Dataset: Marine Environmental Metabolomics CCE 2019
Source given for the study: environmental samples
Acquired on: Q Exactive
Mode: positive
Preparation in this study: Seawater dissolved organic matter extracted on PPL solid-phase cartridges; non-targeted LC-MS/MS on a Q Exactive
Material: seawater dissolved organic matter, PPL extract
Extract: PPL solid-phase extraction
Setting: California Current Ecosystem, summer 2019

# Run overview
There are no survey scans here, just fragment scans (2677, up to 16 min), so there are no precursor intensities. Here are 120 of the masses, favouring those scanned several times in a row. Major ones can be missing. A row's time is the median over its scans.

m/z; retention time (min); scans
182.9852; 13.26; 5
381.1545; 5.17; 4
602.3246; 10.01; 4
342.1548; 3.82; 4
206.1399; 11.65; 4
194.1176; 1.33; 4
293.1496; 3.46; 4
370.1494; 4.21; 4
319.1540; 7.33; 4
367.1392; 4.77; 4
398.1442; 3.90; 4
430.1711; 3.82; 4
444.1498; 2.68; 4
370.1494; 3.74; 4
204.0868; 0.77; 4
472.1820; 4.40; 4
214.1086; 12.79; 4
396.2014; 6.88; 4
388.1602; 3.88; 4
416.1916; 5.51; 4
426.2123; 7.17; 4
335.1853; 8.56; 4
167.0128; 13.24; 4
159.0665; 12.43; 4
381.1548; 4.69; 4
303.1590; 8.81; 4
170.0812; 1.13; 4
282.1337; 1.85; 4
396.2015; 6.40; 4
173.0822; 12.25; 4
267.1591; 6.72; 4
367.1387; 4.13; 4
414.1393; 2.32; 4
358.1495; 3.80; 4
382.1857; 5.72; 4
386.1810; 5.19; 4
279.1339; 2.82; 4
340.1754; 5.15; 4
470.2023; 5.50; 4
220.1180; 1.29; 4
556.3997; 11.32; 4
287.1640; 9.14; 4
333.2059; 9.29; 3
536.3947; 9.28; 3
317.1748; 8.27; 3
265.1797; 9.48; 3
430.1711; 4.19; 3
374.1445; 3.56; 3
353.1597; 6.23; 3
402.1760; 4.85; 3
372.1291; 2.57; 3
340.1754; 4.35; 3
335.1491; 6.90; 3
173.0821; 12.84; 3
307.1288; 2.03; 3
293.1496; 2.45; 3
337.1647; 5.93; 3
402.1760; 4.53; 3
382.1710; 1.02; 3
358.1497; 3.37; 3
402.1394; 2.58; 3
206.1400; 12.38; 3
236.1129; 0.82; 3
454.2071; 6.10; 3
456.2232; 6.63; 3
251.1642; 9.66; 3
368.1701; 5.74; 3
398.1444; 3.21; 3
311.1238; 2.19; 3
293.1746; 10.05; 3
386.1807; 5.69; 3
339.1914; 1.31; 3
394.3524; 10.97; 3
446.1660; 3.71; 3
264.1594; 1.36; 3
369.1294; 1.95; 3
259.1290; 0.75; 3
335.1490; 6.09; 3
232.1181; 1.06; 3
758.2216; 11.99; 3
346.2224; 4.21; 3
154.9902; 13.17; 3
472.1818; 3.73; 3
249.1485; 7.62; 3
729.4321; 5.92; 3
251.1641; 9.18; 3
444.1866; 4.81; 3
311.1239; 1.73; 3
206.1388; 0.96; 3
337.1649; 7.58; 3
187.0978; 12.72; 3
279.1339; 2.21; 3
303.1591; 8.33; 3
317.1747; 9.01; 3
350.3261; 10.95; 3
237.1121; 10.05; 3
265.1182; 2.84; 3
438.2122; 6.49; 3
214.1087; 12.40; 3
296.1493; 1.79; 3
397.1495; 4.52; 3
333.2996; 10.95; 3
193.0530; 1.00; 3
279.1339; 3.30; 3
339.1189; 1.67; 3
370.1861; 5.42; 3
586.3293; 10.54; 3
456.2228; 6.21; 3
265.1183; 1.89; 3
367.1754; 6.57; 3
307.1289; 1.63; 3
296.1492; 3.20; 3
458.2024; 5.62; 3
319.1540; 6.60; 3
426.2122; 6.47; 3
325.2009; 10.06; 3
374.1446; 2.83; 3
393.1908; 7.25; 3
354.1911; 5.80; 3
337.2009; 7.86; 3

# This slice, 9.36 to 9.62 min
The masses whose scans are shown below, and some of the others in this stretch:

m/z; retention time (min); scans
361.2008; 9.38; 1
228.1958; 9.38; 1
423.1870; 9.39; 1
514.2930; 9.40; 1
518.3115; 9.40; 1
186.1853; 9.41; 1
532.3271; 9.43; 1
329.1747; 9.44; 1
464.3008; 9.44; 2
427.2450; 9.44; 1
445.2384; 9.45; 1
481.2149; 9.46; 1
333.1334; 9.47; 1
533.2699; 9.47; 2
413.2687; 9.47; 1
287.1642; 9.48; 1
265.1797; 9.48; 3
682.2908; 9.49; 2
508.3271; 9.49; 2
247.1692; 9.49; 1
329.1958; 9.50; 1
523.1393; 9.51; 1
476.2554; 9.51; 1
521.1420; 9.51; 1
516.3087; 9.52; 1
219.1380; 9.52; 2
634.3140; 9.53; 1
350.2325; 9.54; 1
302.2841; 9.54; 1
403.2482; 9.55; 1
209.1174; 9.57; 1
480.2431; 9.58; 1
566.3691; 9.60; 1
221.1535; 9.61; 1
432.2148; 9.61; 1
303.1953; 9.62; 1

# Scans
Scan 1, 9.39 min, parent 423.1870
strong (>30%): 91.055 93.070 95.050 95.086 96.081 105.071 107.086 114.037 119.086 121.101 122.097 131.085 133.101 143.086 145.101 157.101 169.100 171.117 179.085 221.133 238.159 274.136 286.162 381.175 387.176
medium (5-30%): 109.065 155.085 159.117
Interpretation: Fragments with one fitting formula: 119.086 C9H11+, 107.086 C8H11+, 105.071 C8H9+, 95.086 C7H11+, 91.055 C7H7+. Often a marker: 91.055 (benzyl or tropylium); isomers are possible.

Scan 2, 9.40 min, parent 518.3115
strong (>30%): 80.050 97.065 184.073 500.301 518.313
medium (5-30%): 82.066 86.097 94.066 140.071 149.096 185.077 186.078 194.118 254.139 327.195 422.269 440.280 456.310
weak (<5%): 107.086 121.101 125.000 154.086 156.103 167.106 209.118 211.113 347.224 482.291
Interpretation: Losses from the precursor: H2O to 500.301. Fragments with one fitting formula: 149.096 C10H13O+, 140.071 C7H10NO2+, 97.065 C6H9O+, 94.066 C6H8N+, 86.097 C5H12N+.

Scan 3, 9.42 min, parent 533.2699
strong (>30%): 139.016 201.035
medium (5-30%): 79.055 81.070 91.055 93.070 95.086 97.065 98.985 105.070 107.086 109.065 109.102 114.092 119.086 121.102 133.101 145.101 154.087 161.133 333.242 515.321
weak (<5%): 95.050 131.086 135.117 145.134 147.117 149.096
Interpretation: Fragments with one fitting formula: 119.086 C9H11+, 97.065 C6H9O+, 95.086 C7H11+, 93.070 C7H9+, 81.070 C6H9+.

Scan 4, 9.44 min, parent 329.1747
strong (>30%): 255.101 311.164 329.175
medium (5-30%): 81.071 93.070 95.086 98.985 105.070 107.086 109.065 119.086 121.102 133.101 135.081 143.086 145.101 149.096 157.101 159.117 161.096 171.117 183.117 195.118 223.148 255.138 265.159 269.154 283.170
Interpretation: [M+H]+ of C20H24O4; a weak lead is Crocetin, CC(C=CC=C(C)C(=O)O)=CC=CC=C(C)C=CC=C(C)C(=O)O or something close to it. Confidence 0.51.
Chance of each structure for C20H24O4 [M+H]+: Crocetin, CC(C=CC=C(C)C(=O)O)=CC=CC=C(C)C=CC=C(C)C(=O)O (39%); something else (61%)

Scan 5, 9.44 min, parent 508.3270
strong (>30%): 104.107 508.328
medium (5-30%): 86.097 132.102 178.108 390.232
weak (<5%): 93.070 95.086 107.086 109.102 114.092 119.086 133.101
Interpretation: [M+H]+ of C28H45NO7; a weak lead is CCC=CCC=CCC=CCC=CCC=CCC(=O)OCC(O)COC(OCC[N+](C)(C)C)C(=O)[O-] or something close to it. Confidence 0.67.

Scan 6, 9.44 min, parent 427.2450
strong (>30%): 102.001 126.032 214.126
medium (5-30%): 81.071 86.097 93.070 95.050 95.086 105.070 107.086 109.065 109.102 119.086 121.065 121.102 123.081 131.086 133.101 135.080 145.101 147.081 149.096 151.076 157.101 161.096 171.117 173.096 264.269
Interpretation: The ion at 214.126 would be the monomer if this is a proton-bound dimer. Fragments with one fitting formula: 121.102 C9H13+, 107.086 C8H11+, 95.086 C7H11+, 93.070 C7H9+, 86.097 C5H12N+. Often a marker: 86.097 (leucine or isoleucine immonium); isomers are possible.

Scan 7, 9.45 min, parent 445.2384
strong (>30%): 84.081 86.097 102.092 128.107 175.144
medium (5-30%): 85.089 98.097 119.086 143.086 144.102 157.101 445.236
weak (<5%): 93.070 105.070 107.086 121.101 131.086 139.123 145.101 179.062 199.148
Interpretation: Fragments with one fitting formula: 144.102 C7H14NO2+, 128.107 C7H14NO+, 102.092 C5H12NO+, 86.097 C5H12N+, 84.081 C5H10N+. Often a marker: 86.097 (leucine or isoleucine immonium), 84.081 (lysine or pipecolate immonium); isomers are possible.

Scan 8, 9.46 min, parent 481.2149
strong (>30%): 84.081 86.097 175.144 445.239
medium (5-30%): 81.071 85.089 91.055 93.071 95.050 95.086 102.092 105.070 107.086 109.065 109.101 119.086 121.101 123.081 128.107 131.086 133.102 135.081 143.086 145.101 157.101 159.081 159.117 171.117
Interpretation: Losses from the precursor: HCl to 445.239. Fragments with one fitting formula: 128.107 C7H14NO+, 102.092 C5H12NO+, 86.097 C5H12N+, 84.081 C5H10N+, 81.071 C6H9+. Often a marker: 86.097 (leucine or isoleucine immonium), 84.081 (lysine or pipecolate immonium); isomers are possible.

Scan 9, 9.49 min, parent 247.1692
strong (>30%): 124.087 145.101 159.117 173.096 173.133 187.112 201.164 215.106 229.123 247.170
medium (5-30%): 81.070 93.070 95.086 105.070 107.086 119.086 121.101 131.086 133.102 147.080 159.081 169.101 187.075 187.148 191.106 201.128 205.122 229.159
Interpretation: The ion is C16H23O2+. Confidence 1.00.

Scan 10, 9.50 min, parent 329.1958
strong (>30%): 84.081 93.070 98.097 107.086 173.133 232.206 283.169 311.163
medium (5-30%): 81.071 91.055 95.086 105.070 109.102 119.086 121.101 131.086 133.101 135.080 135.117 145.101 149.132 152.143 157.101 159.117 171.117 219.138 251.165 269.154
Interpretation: Losses from the precursor: C6H12O6 to 149.132. Fragments with one fitting formula: 149.132 C11H17+, 107.086 C8H11+, 98.097 C6H12N+, 93.070 C7H9+, 84.081 C5H10N+. Often a marker: 84.081 (lysine or pipecolate immonium); isomers are possible.

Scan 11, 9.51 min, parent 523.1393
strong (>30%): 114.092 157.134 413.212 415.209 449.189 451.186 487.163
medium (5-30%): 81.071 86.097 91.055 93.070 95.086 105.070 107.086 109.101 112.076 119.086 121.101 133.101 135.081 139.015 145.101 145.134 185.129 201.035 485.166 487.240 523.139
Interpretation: Losses from the precursor: HCl to 487.163. Fragments with one fitting formula: 157.134 C8H17N2O+, 145.134 C7H17N2O+, 119.086 C9H11+, 114.092 C6H12NO+, 86.097 C5H12N+.

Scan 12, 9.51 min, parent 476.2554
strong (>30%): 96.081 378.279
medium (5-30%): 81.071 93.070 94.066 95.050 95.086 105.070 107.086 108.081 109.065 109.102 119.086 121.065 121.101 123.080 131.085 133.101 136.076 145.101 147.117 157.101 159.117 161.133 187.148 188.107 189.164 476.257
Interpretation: Ranked ion formulas (unconfirmed): C26H39NO5P+ 0.13. Losses from the precursor: H3PO4 to 378.279. Fragments with one fitting formula: 136.076 C8H10NO+, 121.101 C9H13+, 121.065 C8H9O+, 119.086 C9H11+, 96.081 C6H10N+. Often a marker: 136.076 (tyrosine immonium); isomers are possible.

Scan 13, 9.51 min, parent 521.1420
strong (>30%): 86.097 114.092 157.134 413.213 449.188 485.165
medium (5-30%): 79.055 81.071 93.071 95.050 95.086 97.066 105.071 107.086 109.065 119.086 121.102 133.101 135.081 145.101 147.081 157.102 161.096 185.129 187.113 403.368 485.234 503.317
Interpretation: Losses from the precursor: HCl to 485.165. Fragments with one fitting formula: 157.134 C8H17N2O+, 121.102 C9H13+, 114.092 C6H12NO+, 107.086 C8H11+, 86.097 C5H12N+. Often a marker: 86.097 (leucine or isoleucine immonium); isomers are possible.

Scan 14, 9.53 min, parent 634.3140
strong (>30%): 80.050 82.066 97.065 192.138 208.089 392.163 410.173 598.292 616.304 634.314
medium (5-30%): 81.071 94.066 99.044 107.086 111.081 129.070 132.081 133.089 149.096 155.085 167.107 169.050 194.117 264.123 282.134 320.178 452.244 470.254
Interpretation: Losses from the precursor: H2O to 616.304. Fragments with one fitting formula: 155.085 C12H11+, 149.096 C10H13O+, 132.081 C9H10N+, 129.070 C10H9+, 97.065 C6H9O+.

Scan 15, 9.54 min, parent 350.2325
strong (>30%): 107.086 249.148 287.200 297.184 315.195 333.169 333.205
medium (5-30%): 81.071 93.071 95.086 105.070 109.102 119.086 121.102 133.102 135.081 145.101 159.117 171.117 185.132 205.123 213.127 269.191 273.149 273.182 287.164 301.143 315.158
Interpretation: C20H32NO4+; most likely C20H28O4 as [M+NH4]+. No structure assigned. Confidence 0.94.

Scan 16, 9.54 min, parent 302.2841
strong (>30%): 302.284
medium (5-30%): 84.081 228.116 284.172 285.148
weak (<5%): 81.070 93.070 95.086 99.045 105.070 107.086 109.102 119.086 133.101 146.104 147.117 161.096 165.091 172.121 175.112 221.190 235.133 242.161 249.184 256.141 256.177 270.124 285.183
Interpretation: Best ion formula, uncertain: C21H36N+. Confidence 0.66.
Chance of each structure for C21H35N [M+H]+: CC(=N)C1CCC2C3CCC4CCCCC4(C)C3CCC12C (13%); CC(=N)C1CCC2C3CCC4CC(C)CCC4C3CCC12C (9%); CC=C1CCC2C3CCC4CC(N)CCC4(C)C3CCC12C (8%); something else (70%)

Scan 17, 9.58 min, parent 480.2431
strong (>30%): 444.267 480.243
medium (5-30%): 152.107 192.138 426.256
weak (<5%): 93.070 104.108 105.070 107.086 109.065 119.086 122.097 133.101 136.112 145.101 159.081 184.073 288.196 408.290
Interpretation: Losses from the precursor: HCl to 444.267. Fragments with one fitting formula: 152.107 C9H14NO+, 136.112 C9H14N+.

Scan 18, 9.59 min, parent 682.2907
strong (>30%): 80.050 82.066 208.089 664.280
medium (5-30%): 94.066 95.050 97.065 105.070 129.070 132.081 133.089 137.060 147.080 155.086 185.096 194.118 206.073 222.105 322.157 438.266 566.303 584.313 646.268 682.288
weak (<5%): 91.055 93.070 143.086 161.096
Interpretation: Fragments with one fitting formula: 155.086 C12H11+, 132.081 C9H10N+, 129.070 C10H9+, 95.050 C6H7O+, 94.066 C6H8N+.

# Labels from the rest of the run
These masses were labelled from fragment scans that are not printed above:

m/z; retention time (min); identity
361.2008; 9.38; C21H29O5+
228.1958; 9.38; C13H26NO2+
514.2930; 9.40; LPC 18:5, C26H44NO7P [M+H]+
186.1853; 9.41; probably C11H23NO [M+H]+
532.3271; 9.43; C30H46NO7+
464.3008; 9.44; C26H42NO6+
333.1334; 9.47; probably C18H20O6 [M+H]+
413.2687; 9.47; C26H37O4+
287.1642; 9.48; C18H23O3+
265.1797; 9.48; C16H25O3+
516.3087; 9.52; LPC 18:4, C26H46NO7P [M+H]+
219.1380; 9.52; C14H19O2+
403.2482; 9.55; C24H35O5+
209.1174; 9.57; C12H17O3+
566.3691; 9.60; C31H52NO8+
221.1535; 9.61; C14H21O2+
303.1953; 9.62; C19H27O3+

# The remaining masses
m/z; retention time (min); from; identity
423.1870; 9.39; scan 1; no label
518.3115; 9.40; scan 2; no label
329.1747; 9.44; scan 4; tentatively Crocetin or an isomer, C20H24O4 [M+H]+
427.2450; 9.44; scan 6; no label
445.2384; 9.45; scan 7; no label
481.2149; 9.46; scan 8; no label
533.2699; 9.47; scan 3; no label
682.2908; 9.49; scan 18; no label
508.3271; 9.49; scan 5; tentatively CCC=CCC=CCC=CCC=CCC=CCC(=O)OCC(O)COC(OCC[N+](C)(C)C)C(=O)[O-] or an isomer, C28H45NO7 [M+H]+
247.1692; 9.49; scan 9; C16H23O2+
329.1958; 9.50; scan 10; no label
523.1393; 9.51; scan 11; no label
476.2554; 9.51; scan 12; no label
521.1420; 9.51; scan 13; no label
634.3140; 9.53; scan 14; no label
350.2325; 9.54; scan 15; probably C20H28O4 [M+NH4]+
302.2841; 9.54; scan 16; tentatively C21H36N+
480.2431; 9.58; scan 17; no label
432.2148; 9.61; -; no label